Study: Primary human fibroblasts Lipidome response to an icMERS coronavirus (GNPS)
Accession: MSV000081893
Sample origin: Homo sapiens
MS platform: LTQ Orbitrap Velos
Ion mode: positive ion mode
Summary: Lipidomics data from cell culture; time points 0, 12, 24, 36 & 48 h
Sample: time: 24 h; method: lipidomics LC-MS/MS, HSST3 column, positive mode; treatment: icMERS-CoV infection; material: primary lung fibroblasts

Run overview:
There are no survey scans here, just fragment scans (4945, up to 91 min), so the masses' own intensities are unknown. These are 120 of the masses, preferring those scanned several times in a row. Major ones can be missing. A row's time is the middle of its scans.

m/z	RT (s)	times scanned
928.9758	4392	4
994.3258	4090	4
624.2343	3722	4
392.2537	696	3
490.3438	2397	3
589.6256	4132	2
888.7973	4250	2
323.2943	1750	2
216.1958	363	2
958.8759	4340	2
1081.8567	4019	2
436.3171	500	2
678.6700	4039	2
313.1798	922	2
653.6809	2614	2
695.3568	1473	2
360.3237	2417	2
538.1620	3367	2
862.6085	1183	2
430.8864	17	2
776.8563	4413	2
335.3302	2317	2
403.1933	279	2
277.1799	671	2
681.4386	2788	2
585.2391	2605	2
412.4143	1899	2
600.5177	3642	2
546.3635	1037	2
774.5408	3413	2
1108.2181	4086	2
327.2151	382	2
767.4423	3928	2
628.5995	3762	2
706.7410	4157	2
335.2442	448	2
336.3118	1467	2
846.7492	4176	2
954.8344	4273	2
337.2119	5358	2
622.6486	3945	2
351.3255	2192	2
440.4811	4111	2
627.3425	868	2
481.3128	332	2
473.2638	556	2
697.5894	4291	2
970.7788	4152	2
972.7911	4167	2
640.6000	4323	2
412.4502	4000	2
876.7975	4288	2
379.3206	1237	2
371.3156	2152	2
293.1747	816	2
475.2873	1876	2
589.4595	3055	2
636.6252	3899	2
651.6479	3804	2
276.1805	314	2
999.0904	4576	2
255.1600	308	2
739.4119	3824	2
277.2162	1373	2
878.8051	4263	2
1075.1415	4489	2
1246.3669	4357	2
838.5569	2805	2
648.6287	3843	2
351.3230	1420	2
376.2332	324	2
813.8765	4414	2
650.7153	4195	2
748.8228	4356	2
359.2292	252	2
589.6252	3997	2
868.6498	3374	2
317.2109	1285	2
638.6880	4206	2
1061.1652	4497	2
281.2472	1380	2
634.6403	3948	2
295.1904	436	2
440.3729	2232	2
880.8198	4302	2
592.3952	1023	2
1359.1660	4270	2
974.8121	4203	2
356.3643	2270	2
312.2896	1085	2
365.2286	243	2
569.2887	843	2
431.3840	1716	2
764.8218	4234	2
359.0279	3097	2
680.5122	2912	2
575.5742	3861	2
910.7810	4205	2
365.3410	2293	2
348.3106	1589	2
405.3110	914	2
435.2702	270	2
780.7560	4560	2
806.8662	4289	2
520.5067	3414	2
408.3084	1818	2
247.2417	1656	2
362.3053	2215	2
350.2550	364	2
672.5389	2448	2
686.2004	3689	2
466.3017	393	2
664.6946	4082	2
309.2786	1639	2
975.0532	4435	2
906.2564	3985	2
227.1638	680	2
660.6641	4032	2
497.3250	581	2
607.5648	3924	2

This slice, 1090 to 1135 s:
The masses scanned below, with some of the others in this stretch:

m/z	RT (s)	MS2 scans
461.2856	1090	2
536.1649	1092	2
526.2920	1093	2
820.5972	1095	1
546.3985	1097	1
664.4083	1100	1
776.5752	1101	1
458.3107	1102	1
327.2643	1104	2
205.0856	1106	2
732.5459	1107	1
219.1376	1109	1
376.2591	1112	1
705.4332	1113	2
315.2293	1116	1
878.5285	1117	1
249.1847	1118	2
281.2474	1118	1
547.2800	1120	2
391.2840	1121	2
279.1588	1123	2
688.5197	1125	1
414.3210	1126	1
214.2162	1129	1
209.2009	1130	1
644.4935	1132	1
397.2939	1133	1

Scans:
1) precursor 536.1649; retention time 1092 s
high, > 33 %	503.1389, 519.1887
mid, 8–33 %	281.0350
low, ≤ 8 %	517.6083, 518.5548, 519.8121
Likely siloxane background ion. A better scan would help confirm this. (p = 0.93)

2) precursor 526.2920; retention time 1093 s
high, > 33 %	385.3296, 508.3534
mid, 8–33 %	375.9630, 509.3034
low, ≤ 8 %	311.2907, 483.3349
Ion formula probably C27H45NO7P+. A better scan would help confirm this. Much of the strong signal is not assigned to this ion.

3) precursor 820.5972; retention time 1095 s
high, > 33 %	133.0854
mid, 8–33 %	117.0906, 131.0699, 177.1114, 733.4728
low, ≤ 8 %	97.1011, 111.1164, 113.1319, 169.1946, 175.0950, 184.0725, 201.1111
Likely formula C40H82O15 ([M+NH4]+, ion C40H86NO15+). (p = 0.94).
Assigned peaks:
- 97.1011 C7H13+
- 117.0906 C6H13O2+
- 131.0699 C6H11O3+
- 133.0854 C6H13O3+
- 177.1114 C8H17O4+
Possible structures for C40H82O15 [M+NH4]+ (probability):
- CCCCCCCCCCCCOCCOCCOCCOCCOCCOCCOCCOCCOCCOCCOCCOCCOCCOCCO: 0.45
- other: 0.55

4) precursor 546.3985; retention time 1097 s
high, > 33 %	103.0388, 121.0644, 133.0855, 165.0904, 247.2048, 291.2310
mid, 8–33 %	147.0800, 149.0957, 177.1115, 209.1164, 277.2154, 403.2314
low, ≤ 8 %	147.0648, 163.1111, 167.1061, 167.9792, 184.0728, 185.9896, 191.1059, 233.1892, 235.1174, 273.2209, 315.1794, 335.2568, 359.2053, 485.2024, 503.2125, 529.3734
Tentatively CCCCCCCCCc1ccc(OCCOCCOCCOCCOCCOCCOCCO)cc1 or a related isomer (C29H52O8, [M+NH4]+). (p = 0.51).
Assigned peaks:
- 103.0388 C4H7O3+
- 121.0644 C8H9O+
- 147.0648 C6H11O4+
- 147.0800 C10H11O+
- 149.0957 C10H13O+
- 163.1111 C11H15O+
- 165.0904 C10H13O2+
- 191.1059 C12H15O2+
- 209.1164 C12H17O3+
- 233.1892 C16H25O+
- 235.1174 C10H19O6+
- 247.2048 C17H27O+
- 277.2154 C18H29O2+
- 291.2310 C19H31O2+
- 403.2314 C20H35O8+
- 529.3734 C29H53O8+ loss of NH3
Possible structures for C29H52O8 [M+NH4]+ (probability):
- CCCCCCCCCc1ccc(OCCOCCOCCOCCOCCOCCOCCO)cc1: 0.11
- CCCCCCC(C)(C)c1ccc(OCCOCCOCCOCCOCCOCCOCCO)cc1: 0.11
- other: 0.78

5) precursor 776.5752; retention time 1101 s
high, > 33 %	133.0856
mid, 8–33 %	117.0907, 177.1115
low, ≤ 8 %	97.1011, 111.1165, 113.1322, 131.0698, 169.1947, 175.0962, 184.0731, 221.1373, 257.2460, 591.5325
Tentatively CCCCCCCCCCCCOCCOCCOCCOCCOCCOCCOCCOCCOCCOCCOCCOCCOCCO or a related isomer (C38H78O14, [M+NH4]+). (p = 0.52).
Assigned peaks:
- 97.1011 C7H13+
- 117.0907 C6H13O2+
- 131.0698 C6H11O3+
- 133.0856 C6H13O3+
- 177.1115 C8H17O4+
Possible structures for C38H78O14 [M+NH4]+ (probability):
- CCCCCCCCCCCCOCCOCCOCCOCCOCCOCCOCCOCCOCCOCCOCCOCCOCCO: 0.34
- other: 0.66

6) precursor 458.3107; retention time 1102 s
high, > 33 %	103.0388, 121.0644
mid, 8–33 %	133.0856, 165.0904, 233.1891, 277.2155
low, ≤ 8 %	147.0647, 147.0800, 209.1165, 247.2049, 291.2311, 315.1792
Likely formula C24H40O7 ([M+NH4]+, ion C24H44NO7+). (p = 0.89).
Assigned peaks:
- 103.0388 C4H7O3+
- 121.0644 C8H9O+
- 147.0800 C10H11O+
- 165.0904 C10H13O2+
- 209.1165 C12H17O3+
- 233.1891 C16H25O+
- 247.2049 C17H27O+
- 277.2155 C18H29O2+
Possible structures for C24H40O7 [M+NH4]+ (probability):
- CCCCCC(C)(C)c1ccc(OCCOCCOCCOCCOCC(=O)O)cc1: 0.20
- CC(C)(C)CC(C)(C)c1ccc(OCCOCCOCCOCCOCC(=O)O)cc1 (in silico): 0.16
- other: 0.64

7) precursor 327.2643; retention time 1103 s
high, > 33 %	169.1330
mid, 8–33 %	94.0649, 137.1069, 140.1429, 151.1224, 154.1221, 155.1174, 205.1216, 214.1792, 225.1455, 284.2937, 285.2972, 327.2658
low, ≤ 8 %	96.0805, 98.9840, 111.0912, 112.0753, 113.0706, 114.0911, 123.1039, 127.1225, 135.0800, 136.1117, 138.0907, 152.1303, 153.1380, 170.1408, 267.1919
Fragments with one fitting formula: 151.1224 C9H15N2+, 140.1429 C9H18N+, 137.1069 C8H13N2+, 136.1117 C9H14N+, 113.0706 C5H9N2O+, 111.0912 C6H11N2+, 96.0805 C6H10N+, 94.0649 C6H8N+.

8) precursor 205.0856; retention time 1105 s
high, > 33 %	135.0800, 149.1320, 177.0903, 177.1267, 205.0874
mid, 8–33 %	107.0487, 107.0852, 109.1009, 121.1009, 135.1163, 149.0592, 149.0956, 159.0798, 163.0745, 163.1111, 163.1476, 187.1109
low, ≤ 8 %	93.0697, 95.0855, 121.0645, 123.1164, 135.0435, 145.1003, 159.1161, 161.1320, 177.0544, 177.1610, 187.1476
Ion formula probably C12H13O3+. (p = 0.62).
Assigned peaks:
- 93.0697 C7H9+
- 107.0487 C7H7O+ loss of C5H6O2
- 107.0852 C8H11+ loss of C4H2O3
- 121.0645 C8H9O+ loss of C4H4O2
- 121.1009 C9H13+ loss of C3O3
- 135.0435 C8H7O2+ loss of C4H6O
- 135.0800 C9H11O+ loss of C3H2O2
- 149.0592 C9H9O2+ loss of C3H4O
- 149.0956 C10H13O+ loss of C2O2
- 159.0798 C11H11O+ loss of CH2O2
- 163.0745 C10H11O2+ loss of C2H2O
- 177.0544 C10H9O3+ loss of C2H4
- 177.0903 C11H13O2+ loss of CO
- 205.0874 precursor
Possible structures for C12H14O4 [M+H-H2O]+ (probability):
- 4-(4-ethoxyphenyl)-4-oxobutanoic acid, CCOc1ccc(C(=O)CCC(=O)O)cc1: 0.17
- other: 0.83

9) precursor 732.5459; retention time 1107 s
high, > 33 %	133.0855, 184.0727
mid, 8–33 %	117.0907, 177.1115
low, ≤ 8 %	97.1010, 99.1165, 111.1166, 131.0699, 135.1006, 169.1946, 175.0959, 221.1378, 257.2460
Tentative formulas, best first: C40H79NO8P+ 0.14.

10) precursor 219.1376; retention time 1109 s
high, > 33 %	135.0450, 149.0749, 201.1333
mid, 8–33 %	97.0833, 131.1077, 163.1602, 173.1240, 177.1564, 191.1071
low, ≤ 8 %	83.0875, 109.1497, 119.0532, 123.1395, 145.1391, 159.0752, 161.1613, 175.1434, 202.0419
Ion formula probably C14H19O2+. A better scan would help confirm this. Much of the strong signal is not assigned to this ion.

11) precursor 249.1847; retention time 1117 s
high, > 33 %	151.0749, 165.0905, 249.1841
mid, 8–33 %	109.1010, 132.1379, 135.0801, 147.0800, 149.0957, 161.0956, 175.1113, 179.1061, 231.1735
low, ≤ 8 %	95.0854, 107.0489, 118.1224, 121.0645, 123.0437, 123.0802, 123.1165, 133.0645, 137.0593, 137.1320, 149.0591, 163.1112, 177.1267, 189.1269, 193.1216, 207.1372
Likely formula C16H24O2 ([M+H]+, ion C16H25O2+). (p = 0.96).
Assigned peaks:
- 95.0854 C7H11+
- 107.0489 C7H7O+
- 109.1010 C8H13+
- 121.0645 C8H9O+
- 123.0437 C7H7O2+
- 123.0802 C8H11O+
- 123.1165 C9H15+
- 133.0645 C9H9O+
- 135.0801 C9H11O+
- 137.0593 C8H9O2+
- 147.0800 C10H11O+
- 149.0591 C9H9O2+
- 149.0957 C10H13O+
- 151.0749 C9H11O2+ loss of C7H14
- 161.0956 C11H13O+ loss of C5H12O
- 163.1112 C11H15O+ loss of C5H10O
- 165.0905 C10H13O2+ loss of C6H12
- 175.1113 C12H15O+ loss of C4H10O
- 177.1267 C12H17O+ loss of C4H8O
- 179.1061 C11H15O2+ loss of C5H10
- 189.1269 C13H17O+ loss of C3H8O
- 193.1216 C12H17O2+ loss of C4H8
- 207.1372 C13H19O2+ loss of C3H6
- 231.1735 C16H23O+ loss of H2O
- 249.1841 precursor

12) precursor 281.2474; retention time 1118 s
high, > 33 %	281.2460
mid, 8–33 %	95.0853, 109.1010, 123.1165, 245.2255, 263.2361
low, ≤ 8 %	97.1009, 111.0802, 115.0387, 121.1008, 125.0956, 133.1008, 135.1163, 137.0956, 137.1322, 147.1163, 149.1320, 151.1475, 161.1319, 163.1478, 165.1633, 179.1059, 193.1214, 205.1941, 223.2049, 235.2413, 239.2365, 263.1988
Composition C18H33O2+; not identified further. (p = 1.00).
Assigned peaks:
- 95.0853 C7H11+
- 97.1009 C7H13+
- 109.1010 C8H13+
- 111.0802 C7H11O+
- 121.1008 C9H13+
- 123.1165 C9H15+
- 125.0956 C8H13O+
- 133.1008 C10H13+
- 135.1163 C10H15+
- 137.0956 C9H13O+
- 137.1322 C10H17+
- 147.1163 C11H15+
- 149.1320 C11H17+
- 151.1475 C11H19+
- 163.1478 C12H19+
- 165.1633 C12H21+
- 205.1941 C15H25+ loss of C3H8O2
- 223.2049 C15H27O+ loss of C3H6O
- 235.2413 C17H31+ loss of CH2O2
- 239.2365 C16H31O+ loss of C2H2O
- 245.2255 C18H29+ loss of 2 H2O
- 263.2361 C18H31O+ loss of H2O
- 281.2460 precursor

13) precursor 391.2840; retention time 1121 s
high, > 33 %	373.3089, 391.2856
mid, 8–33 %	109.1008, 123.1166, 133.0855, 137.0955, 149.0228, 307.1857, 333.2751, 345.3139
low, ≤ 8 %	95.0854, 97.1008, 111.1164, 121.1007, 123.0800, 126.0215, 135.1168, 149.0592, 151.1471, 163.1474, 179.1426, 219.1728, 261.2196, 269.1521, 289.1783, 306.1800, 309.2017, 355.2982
Likely formula C24H38O4 ([M+H]+, ion C24H39O4+). A better scan would help confirm this. (p = 0.80).
Assigned peaks:
- 95.0854 C7H11+
- 97.1008 C7H13+
- 109.1008 C8H13+
- 111.1164 C8H15+
- 121.1007 C9H13+
- 123.0800 C8H11O+
- 123.1166 C9H15+
- 135.1168 C10H15+
- 137.0955 C9H13O+
- 149.0228 C8H5O3+
- 149.0592 C9H9O2+
- 151.1471 C11H19+
- 163.1474 C12H19+
- 179.1426 C12H19O+
- 219.1728 C15H23O+
- 261.2196 C18H29O+
- 289.1783 C18H25O3+
- 333.2751 C22H37O2+ loss of C2H2O2
- 391.2856 precursor
Possible structures for C24H38O4 [M+H]+ (probability):
- CCCCCCCCCCOC(=O)c1ccccc1C(=O)OC(CC)C(C)C: 0.04
- Di-n-2-propylpentylphthalate, CCCC(CCC)COC(=O)c1ccccc1C(=O)OCC(CCC)CCC: 0.03
- 1-O-decyl 2-O-hexan-3-yl benzene-1,2-dicarboxylate, CCCCCCCCCCOC(=O)c1ccccc1C(=O)OC(CC)CCC: 0.03
- other: 0.90

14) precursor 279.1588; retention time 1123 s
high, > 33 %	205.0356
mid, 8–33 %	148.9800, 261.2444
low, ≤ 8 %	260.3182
Composition C16H23O4+; not identified further. A better scan would help confirm this. Much of the strong signal is not assigned to this ion.

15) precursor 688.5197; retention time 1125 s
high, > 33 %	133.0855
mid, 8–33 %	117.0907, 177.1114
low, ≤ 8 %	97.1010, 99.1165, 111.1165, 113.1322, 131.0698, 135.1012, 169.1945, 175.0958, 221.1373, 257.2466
Tentatively CCCCCCCCCCCCOCCOCCOCCOCCOCCOCCOCCOCCOCCOCCOCCO or a related isomer (C34H70O12, [M+NH4]+). (p = 0.53). Likely class: Organooxygen compounds.
Assigned peaks:
- 97.1010 C7H13+
- 117.0907 C6H13O2+
- 131.0698 C6H11O3+
- 133.0855 C6H13O3+
- 177.1114 C8H17O4+
Possible structures for C34H70O12 [M+NH4]+ (probability):
- CCCCCCCCCCCCOCCOCCOCCOCCOCCOCCOCCOCCOCCOCCOCCO: 0.40
- other: 0.60

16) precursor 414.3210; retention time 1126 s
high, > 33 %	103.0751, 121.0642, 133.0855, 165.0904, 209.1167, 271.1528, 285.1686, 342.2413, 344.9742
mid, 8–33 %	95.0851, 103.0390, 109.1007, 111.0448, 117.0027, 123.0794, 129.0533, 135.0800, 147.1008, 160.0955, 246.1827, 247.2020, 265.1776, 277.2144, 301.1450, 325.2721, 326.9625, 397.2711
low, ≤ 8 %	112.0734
Composition C23H44NO5+; not identified further. (p = 0.93).
Assigned peaks:
- 95.0851 C7H11+
- 103.0390 C4H7O3+
- 103.0751 C5H11O2+
- 109.1007 C8H13+
- 111.0448 C6H7O2+
- 121.0642 C8H9O+
- 123.0794 C8H11O+
- 129.0533 C6H9O3+
- 135.0800 C9H11O+
- 147.1008 C7H15O3+
- 160.0955 C7H14NO3+
- 165.0904 C10H13O2+
- 209.1167 C12H17O3+
- 271.1528 C14H23O5+
- 285.1686 C15H25O5+
- 325.2721 C20H37O3+ loss of C3H7NO2

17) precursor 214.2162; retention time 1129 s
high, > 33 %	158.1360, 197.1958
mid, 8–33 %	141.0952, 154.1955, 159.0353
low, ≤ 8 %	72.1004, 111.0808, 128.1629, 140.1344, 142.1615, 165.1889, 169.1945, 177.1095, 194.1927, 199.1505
Mass differences fit C2H4O2 to 154.1955. Fragments with one fitting formula: 169.1945 C12H25+.

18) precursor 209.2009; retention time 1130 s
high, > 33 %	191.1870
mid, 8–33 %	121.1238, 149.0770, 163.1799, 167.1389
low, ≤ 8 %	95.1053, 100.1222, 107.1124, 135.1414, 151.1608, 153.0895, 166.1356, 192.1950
Composition C13H25N2+; not identified further. A better scan would help confirm this.

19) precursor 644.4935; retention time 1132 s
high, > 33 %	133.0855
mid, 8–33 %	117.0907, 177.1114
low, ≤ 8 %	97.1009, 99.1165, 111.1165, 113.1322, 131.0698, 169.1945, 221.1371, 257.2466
Tentatively CCCCCCCCCCCCOCCOCCOCCOCCOCCOCCOCCOCCOCCOCCO or a related isomer (C32H66O11, [M+NH4]+). (p = 0.53). Likely class: Organooxygen compounds.
Assigned peaks:
- 97.1009 C7H13+
- 117.0907 C6H13O2+
- 131.0698 C6H11O3+
- 133.0855 C6H13O3+
- 177.1114 C8H17O4+
- 257.2466 C16H33O2+
Possible structures for C32H66O11 [M+NH4]+ (probability):
- CCCCCCCCCCCCOCCOCCOCCOCCOCCOCCOCCOCCOCCOCCO: 0.40
- other: 0.60

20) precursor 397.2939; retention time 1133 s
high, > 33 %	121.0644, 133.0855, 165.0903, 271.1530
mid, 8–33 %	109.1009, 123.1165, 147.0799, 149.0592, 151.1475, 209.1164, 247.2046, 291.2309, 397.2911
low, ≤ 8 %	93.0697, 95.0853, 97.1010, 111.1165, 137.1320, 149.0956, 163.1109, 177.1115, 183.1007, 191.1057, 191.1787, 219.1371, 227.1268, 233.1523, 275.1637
Tentatively nonoxynol 4, CCCCCCCCCc1ccc(OCCOCCOCCOCCO)cc1 or a related isomer (C23H40O5, [M+H]+). (p = 0.51).
Assigned peaks:
- 93.0697 C7H9+
- 95.0853 C7H11+
- 97.1010 C7H13+
- 109.1009 C8H13+
- 121.0644 C8H9O+
- 123.1165 C9H15+
- 137.1320 C10H17+
- 147.0799 C10H11O+
- 149.0592 C9H9O2+
- 149.0956 C10H13O+
- 151.1475 C11H19+
- 163.1109 C11H15O+
- 165.0903 C10H13O2+
- 183.1007 C10H15O3+
- 191.1057 C12H15O2+
- 191.1787 C14H23+
- 209.1164 C12H17O3+
- 227.1268 C12H19O4+
- 247.2046 C17H27O+
- 271.1530 C14H23O5+
- 291.2309 C19H31O2+
- 397.2911 precursor

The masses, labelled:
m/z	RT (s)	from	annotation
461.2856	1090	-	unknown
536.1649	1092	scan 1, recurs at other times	probably a siloxane background ion (perhaps background, or a peak's tail)
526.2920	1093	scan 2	tentatively C27H45NO7P+ (the spectrum may be mixed)
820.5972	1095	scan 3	probably C40H82O15 [M+NH4]+
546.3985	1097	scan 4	tentatively CCCCCCCCCc1ccc(OCCOCCOCCOCCOCCOCCOCCO)cc1 or an isomer, C29H52O8 [M+NH4]+, usually a lab contaminant
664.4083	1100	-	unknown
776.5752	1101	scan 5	tentatively CCCCCCCCCCCCOCCOCCOCCOCCOCCOCCOCCOCCOCCOCCOCCOCCOCCO or an isomer, C38H78O14 [M+NH4]+, usually a lab contaminant
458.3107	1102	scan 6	probably C24H40O7 [M+NH4]+
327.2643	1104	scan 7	unknown
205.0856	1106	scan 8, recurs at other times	tentatively C12H13O3+ (perhaps background, or a peak's tail)
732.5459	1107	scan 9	unknown
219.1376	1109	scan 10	tentatively C14H19O2+ (the spectrum may be mixed)
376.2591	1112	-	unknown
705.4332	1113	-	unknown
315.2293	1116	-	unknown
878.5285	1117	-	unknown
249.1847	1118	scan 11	probably C16H24O2 [M+H]+
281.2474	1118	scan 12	C18H33O2+
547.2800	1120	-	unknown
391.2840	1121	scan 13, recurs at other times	probably C24H38O4 [M+H]+ (perhaps background, or a peak's tail)
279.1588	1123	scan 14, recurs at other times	probably C16H23O4+ (the spectrum may be mixed) (perhaps background, or a peak's tail)
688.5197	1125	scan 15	tentatively CCCCCCCCCCCCOCCOCCOCCOCCOCCOCCOCCOCCOCCOCCOCCO or an isomer, C34H70O12 [M+NH4]+, usually a lab contaminant
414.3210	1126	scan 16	C23H44NO5+
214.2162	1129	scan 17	unknown
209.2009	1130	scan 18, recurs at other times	probably C13H25N2+ (perhaps background, or a peak's tail)
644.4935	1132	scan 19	tentatively CCCCCCCCCCCCOCCOCCOCCOCCOCCOCCOCCOCCOCCOCCO or an isomer, C32H66O11 [M+NH4]+, usually a lab contaminant
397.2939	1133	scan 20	tentatively nonoxynol 4 or an isomer, C23H40O5 [M+H]+, usually a lab contaminant